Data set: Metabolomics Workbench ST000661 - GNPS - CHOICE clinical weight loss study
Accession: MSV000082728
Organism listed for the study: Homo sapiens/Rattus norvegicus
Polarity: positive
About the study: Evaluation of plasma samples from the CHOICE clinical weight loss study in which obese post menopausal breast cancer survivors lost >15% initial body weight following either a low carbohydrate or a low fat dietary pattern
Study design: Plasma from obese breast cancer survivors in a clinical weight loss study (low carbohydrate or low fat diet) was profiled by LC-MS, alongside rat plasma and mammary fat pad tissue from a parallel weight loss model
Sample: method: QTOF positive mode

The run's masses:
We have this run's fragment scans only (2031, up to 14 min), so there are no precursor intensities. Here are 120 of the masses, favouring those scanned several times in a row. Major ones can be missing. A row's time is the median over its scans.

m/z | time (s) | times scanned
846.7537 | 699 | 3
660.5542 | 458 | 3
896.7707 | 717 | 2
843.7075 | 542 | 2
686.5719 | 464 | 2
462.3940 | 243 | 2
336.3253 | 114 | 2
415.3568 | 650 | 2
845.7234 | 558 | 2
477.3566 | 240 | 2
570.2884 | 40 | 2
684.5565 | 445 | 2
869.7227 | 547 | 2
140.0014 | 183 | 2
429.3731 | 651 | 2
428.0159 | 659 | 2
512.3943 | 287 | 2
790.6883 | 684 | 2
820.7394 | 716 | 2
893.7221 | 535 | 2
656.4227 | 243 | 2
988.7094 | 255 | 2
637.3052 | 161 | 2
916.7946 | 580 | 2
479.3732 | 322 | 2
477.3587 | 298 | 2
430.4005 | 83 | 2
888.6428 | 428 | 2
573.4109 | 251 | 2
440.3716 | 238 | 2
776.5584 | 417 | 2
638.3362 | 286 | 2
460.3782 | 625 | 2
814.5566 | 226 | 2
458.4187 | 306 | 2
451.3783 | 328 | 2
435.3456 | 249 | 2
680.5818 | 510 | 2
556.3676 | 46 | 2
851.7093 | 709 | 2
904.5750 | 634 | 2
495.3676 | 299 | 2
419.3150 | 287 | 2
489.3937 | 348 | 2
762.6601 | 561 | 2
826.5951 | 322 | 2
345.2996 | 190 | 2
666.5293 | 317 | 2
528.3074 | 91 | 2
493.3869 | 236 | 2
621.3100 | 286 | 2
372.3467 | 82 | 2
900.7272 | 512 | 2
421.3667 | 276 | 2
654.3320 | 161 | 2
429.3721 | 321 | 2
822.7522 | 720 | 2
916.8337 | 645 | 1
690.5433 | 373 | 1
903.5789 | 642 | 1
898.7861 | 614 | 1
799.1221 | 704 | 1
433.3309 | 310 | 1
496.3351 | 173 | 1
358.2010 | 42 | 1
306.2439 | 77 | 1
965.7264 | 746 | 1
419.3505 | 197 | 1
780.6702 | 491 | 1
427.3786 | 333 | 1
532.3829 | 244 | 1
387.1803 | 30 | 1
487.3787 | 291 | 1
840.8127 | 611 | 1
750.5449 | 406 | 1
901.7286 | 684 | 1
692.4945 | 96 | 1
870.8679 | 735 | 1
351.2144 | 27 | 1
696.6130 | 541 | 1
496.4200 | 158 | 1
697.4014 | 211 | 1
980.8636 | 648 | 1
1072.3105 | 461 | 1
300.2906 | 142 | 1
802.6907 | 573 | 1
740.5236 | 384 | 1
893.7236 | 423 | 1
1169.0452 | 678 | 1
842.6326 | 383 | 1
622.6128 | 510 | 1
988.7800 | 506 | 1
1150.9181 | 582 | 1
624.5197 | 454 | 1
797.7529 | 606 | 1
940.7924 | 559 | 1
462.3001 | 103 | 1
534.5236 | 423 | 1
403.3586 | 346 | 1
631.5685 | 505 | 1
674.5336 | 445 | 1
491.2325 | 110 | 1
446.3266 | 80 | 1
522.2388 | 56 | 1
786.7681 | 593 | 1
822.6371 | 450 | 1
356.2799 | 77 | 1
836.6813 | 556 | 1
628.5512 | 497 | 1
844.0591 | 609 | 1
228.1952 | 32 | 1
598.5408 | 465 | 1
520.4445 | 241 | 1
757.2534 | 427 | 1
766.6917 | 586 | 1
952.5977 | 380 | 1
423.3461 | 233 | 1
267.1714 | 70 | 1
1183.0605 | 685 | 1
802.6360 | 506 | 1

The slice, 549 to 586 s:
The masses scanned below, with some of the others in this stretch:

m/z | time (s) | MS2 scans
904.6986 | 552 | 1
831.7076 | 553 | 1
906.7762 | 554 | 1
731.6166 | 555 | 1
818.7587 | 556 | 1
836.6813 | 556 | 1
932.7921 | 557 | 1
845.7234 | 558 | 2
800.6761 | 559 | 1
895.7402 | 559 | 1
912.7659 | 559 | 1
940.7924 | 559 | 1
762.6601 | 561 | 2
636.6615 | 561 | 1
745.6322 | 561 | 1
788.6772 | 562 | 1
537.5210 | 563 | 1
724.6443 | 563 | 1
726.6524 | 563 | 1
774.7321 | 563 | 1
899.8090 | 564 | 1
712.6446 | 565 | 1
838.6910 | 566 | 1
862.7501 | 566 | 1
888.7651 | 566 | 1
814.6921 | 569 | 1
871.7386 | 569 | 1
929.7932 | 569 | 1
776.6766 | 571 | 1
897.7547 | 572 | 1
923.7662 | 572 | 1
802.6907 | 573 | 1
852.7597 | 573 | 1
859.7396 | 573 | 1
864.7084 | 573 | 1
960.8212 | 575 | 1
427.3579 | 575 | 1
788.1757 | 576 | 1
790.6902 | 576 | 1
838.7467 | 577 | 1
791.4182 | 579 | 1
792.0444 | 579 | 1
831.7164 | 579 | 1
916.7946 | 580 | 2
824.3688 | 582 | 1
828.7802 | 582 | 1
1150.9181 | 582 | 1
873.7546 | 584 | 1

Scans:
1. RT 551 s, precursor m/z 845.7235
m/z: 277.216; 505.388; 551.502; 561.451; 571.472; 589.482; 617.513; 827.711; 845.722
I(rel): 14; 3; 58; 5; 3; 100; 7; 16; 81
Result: Ion formula probably C53H97O7+.
Fragment ions: m/z 277.216 C18H29O2+ | m/z 551.502 C35H67O4+ | m/z 561.451 C35H61O5+ | m/z 589.482 C37H65O5+ | m/z 617.513 C39H69O5+ | m/z 827.711 C53H95O6+ (H2O lost) | m/z 845.722 precursor

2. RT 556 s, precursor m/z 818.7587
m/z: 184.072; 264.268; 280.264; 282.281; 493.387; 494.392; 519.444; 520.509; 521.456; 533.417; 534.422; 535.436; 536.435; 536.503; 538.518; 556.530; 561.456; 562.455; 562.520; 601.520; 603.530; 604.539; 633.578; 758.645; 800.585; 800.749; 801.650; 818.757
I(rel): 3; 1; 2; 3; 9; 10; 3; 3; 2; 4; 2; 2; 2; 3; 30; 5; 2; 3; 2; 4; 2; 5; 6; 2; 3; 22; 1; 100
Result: Likely formula C52H99NO5 ([M+H]+, ion C52H100NO5+). A better scan would help confirm this.
Fragment ions: m/z 264.268 C18H34N+ | m/z 280.264 C18H34NO+ | m/z 282.281 C18H36NO+ | m/z 493.387 C30H53O5+ | m/z 519.444 C33H59O4+ | m/z 520.509 C34H66NO2+ | m/z 521.456 C33H61O4+ | m/z 535.436 C33H59O5+ | m/z 536.503 C34H66NO3+ | m/z 538.518 C34H68NO3+ | m/z 556.530 C34H70NO4+ | m/z 562.520 C36H68NO3+ | m/z 800.749 C52H98NO4+ (H2O lost) | m/z 818.757 precursor
Chance of each structure for C52H99NO5 [M+H]+: CCCCCC=CCC=CCCCCCCCC(=O)OCCCCCCCCCCCCCCCCCC(=O)NC(CO)C(O)CCCCCCCCCCCCC, p=0.07 | CCCCCC=CC=CCCCCCCCCC(=O)OC(CCCCCCCCCCCCCCC)CC(=O)NC(CO)C(O)CCCCCCCCCCCCC, p=0.05 | other, p=0.88

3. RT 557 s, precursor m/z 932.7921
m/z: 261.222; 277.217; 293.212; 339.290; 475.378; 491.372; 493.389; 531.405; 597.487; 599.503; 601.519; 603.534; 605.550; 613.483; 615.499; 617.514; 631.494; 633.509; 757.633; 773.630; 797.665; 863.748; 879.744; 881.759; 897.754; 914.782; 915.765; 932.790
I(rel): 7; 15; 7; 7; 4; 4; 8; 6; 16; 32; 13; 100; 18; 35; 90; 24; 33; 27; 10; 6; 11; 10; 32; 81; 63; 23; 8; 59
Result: The ion is C57H106NO8+. Likely class: Glycerolipids.
Fragment ions: m/z 261.222 C18H29O+ | m/z 277.217 C18H29O2+ | m/z 293.212 C18H29O3+ | m/z 339.290 C21H39O3+ | m/z 475.378 C30H51O4+ | m/z 491.372 C30H51O5+ | m/z 493.389 C30H53O5+ | m/z 531.405 C33H55O5+ | m/z 599.503 C39H67O4+ | m/z 601.519 C39H69O4+ | m/z 603.534 C39H71O4+ | m/z 605.550 C39H73O4+ | m/z 615.499 C39H67O5+ | m/z 617.514 C39H69O5+ | m/z 631.494 C39H67O6+ | m/z 633.509 C39H69O6+ | m/z 757.633 C48H85O6+ | m/z 773.630 C48H85O7+ | m/z 879.744 C57H99O6+ (2 H2O + NH3 lost) | m/z 897.754 C57H101O7+ (H2O + NH3 lost) | m/z 914.782 C57H104NO7+ (H2O lost) | m/z 915.765 C57H103O8+ (NH3 lost) | m/z 932.790 precursor

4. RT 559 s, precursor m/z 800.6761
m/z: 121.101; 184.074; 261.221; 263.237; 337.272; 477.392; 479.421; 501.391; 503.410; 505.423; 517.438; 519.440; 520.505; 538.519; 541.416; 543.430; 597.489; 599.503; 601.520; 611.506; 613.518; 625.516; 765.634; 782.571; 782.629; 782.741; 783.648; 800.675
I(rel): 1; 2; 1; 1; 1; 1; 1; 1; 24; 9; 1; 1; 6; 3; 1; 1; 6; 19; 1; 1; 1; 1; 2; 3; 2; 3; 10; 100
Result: [M+NH4]+ of TG 47:5, C50H86O6 (rule-based lipid annotation).
Fragment ions: m/z 261.221 C18H29O+ | m/z 477.392 C30H53O4+ | m/z 503.410 C32H55O4+ | m/z 505.423 C32H57O4+ | m/z 519.440 C33H59O4+ | m/z 538.519 C34H68NO3+ | m/z 597.489 C39H65O4+ | m/z 599.503 C39H67O4+ | m/z 601.520 C39H69O4+ | m/z 611.506 C40H67O4+ | m/z 783.648 C50H87O6+ (NH3 lost) | m/z 800.675 precursor

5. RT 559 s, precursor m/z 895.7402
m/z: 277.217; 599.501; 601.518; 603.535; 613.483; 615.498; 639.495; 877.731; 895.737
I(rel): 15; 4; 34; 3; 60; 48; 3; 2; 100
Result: Ion formula probably C57H99O7+.
Fragment ions: m/z 277.217 C18H29O2+ | m/z 599.501 C39H67O4+ | m/z 601.518 C39H69O4+ | m/z 603.535 C39H71O4+ | m/z 613.483 C39H65O5+ | m/z 615.498 C39H67O5+ | m/z 895.737 precursor

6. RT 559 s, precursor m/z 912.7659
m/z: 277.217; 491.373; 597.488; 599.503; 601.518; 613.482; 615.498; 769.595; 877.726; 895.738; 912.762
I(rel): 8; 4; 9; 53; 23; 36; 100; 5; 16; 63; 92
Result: Ion formula probably C57H102NO7+.
Fragment ions: m/z 277.217 C18H29O2+ | m/z 491.373 C30H51O5+ | m/z 597.488 C39H65O4+ | m/z 599.503 C39H67O4+ | m/z 601.518 C39H69O4+ | m/z 613.482 C39H65O5+ | m/z 615.498 C39H67O5+ | m/z 769.595 C48H81O7+ | m/z 877.726 C57H97O6+ (H2O + NH3 lost) | m/z 895.738 C57H99O7+ (NH3 lost) | m/z 912.762 precursor

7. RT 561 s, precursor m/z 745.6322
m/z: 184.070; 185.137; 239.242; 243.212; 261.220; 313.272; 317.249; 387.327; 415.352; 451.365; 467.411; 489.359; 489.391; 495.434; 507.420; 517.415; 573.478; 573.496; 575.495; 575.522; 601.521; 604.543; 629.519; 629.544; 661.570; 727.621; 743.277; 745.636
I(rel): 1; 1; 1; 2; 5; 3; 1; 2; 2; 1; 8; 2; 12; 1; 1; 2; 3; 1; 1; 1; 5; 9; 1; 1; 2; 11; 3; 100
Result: Ion formula probably C47H85O6+.
Fragment ions: m/z 243.212 C18H27+ | m/z 313.272 C19H37O3+ | m/z 317.249 C21H33O2+ | m/z 387.327 C26H43O2+ | m/z 467.411 C29H55O4+ | m/z 489.359 C30H49O5+ | m/z 575.522 C34H71O6+ | m/z 601.521 C39H69O4+ | m/z 604.543 C39H72O4+• | m/z 727.621 C47H83O5+ (H2O lost) | m/z 745.636 precursor

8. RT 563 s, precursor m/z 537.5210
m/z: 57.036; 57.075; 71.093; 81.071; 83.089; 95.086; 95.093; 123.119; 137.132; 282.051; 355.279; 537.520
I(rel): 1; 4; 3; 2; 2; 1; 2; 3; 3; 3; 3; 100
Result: By mass alone: 137.132 C10H17+, 95.086 C7H11+. No formula scored well. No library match.

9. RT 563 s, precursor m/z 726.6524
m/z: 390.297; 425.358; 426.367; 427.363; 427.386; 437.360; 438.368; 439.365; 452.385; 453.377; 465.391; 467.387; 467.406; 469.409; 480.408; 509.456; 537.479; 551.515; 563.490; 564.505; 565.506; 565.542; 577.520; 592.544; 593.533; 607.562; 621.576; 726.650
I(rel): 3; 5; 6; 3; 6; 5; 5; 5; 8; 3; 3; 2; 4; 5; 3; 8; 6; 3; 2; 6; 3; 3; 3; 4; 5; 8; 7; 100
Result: Ion formula probably C44H86NO6+. The selected precursor is its M+2 isotope peak.

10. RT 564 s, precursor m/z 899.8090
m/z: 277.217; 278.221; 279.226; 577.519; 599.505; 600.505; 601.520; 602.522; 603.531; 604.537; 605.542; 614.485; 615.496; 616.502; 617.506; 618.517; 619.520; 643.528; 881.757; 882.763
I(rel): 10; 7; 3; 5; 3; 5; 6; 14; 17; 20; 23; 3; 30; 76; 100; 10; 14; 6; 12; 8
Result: Ion formula probably C58H107O6+.

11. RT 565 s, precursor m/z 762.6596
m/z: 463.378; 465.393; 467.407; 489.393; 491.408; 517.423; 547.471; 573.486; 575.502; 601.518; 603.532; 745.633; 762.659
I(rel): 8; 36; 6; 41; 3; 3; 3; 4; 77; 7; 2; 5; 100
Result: Level 3: TG 44:3 | C47H84O6 | [M+NH4]+.
Fragment ions: m/z 463.378 C29H51O4+ | m/z 465.393 C29H53O4+ | m/z 489.393 C31H53O4+ | m/z 491.408 C31H55O4+ | m/z 547.471 C35H63O4+ | m/z 573.486 C37H65O4+ | m/z 575.502 C37H67O4+ | m/z 601.518 C39H69O4+ | m/z 745.633 C47H85O6+ (NH3 lost) | m/z 762.659 precursor

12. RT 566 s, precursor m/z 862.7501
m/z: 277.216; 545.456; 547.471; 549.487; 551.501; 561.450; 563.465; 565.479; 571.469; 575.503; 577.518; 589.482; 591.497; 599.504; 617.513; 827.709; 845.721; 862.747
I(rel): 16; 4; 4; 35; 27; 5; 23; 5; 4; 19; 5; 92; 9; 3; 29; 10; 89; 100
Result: Likely formula C53H96O7 ([M+NH4]+, ion C53H100NO7+). Likely class: Glycerolipids.
Fragment ions: m/z 277.216 C18H29O2+ | m/z 549.487 C35H65O4+ | m/z 551.501 C35H67O4+ | m/z 561.450 C35H61O5+ | m/z 563.465 C35H63O5+ | m/z 575.503 C37H67O4+ | m/z 577.518 C37H69O4+ | m/z 589.482 C37H65O5+ | m/z 591.497 C37H67O5+ | m/z 617.513 C39H69O5+ | m/z 845.721 C53H97O7+ (NH3 lost) | m/z 862.747 precursor

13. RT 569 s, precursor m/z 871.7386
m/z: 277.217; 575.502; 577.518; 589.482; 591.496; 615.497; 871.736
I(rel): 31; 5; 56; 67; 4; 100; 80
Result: Ion formula probably C55H99O7+.
Fragment ions: m/z 277.217 C18H29O2+ | m/z 575.502 C37H67O4+ | m/z 577.518 C37H69O4+ | m/z 589.482 C37H65O5+ | m/z 591.496 C37H67O5+ | m/z 615.497 C39H67O5+ | m/z 871.736 precursor

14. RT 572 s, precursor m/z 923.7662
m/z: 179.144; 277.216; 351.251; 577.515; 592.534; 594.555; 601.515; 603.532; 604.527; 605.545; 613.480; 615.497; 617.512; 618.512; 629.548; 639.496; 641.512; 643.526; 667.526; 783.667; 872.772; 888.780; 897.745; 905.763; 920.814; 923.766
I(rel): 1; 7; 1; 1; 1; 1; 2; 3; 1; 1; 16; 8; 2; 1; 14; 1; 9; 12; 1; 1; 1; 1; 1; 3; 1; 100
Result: Ion formula probably C59H103O7+. This ion alone may not settle the call.
Fragment ions: m/z 179.144 C12H19O+ | m/z 277.216 C18H29O2+ | m/z 613.480 C39H65O5+ | m/z 615.497 C39H67O5+ | m/z 617.512 C39H69O5+ | m/z 629.548 C41H73O4+ | m/z 639.496 C41H67O5+ | m/z 641.512 C41H69O5+ | m/z 905.763 C59H101O6+ (H2O lost) | m/z 923.766 precursor

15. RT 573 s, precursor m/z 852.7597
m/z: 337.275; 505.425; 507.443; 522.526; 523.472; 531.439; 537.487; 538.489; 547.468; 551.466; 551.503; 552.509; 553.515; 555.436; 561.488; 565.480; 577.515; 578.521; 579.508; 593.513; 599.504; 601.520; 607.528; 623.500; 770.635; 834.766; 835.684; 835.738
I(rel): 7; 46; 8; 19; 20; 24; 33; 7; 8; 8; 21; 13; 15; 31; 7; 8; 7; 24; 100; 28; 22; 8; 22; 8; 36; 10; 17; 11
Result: Ion formula probably C52H102NO7+. A better scan would help confirm this.

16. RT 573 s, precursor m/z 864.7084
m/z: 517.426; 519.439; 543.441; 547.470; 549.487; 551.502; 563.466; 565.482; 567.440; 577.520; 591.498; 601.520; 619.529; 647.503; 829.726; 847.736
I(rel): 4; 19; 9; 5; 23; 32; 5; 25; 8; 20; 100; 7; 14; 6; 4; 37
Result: Ion formula probably C55H94NO6+.
Fragment ions: m/z 519.439 C33H59O4+ | m/z 543.441 C35H59O4+ | m/z 547.470 C35H63O4+ | m/z 549.487 C35H65O4+ | m/z 551.502 C35H67O4+ | m/z 563.466 C35H63O5+ | m/z 565.482 C35H65O5+ | m/z 567.440 C37H59O4+ | m/z 577.520 C37H69O4+ | m/z 591.498 C37H67O5+ | m/z 601.520 C39H69O4+ | m/z 619.529 C39H71O5+ | m/z 647.503 C43H67O4+

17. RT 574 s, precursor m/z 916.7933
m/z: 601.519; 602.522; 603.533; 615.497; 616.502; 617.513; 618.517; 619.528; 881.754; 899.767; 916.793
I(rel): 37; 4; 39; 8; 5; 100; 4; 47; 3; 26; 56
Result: The ion is C57H106NO7+.
Fragment ions: m/z 601.519 C39H69O4+ | m/z 603.533 C39H71O4+ | m/z 615.497 C39H67O5+ | m/z 617.513 C39H69O5+ | m/z 619.528 C39H71O5+ | m/z 899.767 C57H103O7+ (NH3 lost) | m/z 916.793 precursor

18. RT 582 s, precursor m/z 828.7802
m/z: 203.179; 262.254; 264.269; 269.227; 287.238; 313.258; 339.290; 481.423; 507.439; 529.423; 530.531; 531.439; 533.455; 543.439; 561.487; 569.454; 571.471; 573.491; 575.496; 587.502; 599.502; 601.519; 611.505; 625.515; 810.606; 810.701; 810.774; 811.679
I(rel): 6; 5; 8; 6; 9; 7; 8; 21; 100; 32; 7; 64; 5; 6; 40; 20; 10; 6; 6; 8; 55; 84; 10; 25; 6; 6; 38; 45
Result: Ion formula probably C54H102NO4+.
Fragment ions: m/z 203.179 C15H23+ | m/z 262.254 C18H32N+ | m/z 264.269 C18H34N+ | m/z 269.227 C20H29+ | m/z 287.238 C20H31O+ | m/z 339.290 C21H39O3+ | m/z 481.423 C30H57O4+ | m/z 507.439 C32H59O4+ | m/z 530.531 C36H68NO+ | m/z 531.439 C34H59O4+ | m/z 533.455 C34H61O4+ | m/z 561.487 C36H65O4+ | m/z 573.491 C37H65O4+ | m/z 587.502 C38H67O4+ | m/z 601.519 C39H69O4+ | m/z 810.774 C54H100NO3+ (H2O lost)

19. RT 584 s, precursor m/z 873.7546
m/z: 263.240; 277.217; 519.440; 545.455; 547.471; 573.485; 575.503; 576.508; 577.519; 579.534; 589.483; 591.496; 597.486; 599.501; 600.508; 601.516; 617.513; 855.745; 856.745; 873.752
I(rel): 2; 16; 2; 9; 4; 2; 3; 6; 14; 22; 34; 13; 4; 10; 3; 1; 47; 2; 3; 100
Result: Ion formula probably C55H101O7+. This ion alone may not settle the call.
Fragment ions: m/z 277.217 C18H29O2+ | m/z 545.455 C35H61O4+ | m/z 547.471 C35H63O4+ | m/z 573.485 C37H65O4+ | m/z 575.503 C37H67O4+ | m/z 577.519 C37H69O4+ | m/z 579.534 C37H71O4+ | m/z 589.483 C37H65O5+ | m/z 591.496 C37H67O5+ | m/z 617.513 C39H69O5+ | m/z 873.752 precursor

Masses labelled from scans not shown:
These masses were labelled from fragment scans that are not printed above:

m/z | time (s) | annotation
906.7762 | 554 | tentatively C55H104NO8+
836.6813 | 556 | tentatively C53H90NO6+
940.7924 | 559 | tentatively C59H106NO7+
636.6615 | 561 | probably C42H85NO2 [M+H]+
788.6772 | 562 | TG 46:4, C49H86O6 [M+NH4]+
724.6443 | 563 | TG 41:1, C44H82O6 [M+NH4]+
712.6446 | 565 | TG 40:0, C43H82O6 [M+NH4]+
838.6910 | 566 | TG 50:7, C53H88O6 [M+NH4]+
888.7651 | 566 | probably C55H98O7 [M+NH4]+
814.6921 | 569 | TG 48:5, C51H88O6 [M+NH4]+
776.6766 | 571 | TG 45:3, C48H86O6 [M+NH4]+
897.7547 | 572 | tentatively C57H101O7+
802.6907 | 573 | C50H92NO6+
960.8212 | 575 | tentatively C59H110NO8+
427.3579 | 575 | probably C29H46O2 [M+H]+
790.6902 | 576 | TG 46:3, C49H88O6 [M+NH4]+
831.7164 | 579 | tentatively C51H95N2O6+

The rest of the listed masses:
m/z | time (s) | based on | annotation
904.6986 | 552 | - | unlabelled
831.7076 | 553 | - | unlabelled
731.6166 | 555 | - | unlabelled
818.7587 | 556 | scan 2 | probably C52H99NO5 [M+H]+
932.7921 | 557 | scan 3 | C57H106NO8+
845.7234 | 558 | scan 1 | tentatively C53H97O7+
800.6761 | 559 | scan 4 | TG 47:5, C50H86O6 [M+NH4]+
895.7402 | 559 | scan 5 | tentatively C57H99O7+
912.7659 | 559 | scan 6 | tentatively C57H102NO7+
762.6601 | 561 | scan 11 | TG 44:3, C47H84O6 [M+NH4]+
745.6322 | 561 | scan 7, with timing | probably [M+H]+ of the molecule that gives 762.6601 (TG 44:3)
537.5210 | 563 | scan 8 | unlabelled
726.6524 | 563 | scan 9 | perhaps an isotope peak of C44H86NO6+
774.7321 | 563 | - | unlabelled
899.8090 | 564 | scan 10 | tentatively C58H107O6+
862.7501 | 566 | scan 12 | probably C53H96O7 [M+NH4]+
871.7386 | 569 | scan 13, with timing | probably [M+H]+ of the molecule that gives 888.7651 (C55H98O7)
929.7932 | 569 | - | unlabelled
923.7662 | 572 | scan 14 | tentatively C59H103O7+
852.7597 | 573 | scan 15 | tentatively C52H102NO7+
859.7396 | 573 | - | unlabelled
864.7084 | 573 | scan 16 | tentatively C55H94NO6+
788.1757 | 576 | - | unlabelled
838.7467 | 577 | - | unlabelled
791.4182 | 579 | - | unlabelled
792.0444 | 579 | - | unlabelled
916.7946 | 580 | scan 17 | C57H106NO7+
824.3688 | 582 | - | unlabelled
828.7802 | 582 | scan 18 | tentatively C54H102NO4+
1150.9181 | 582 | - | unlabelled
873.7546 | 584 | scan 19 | tentatively C55H101O7+

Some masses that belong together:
- At 561 s, 2 masses probably come from one molecule, TG 44:3 (C47H84O6): 762.6601 [M+NH4]+ and 745.6322 [M+H]+.
- At 566 s, 2 masses probably come from one molecule, C55H98O7: 888.7651 [M+NH4]+ and 871.7386 [M+H]+.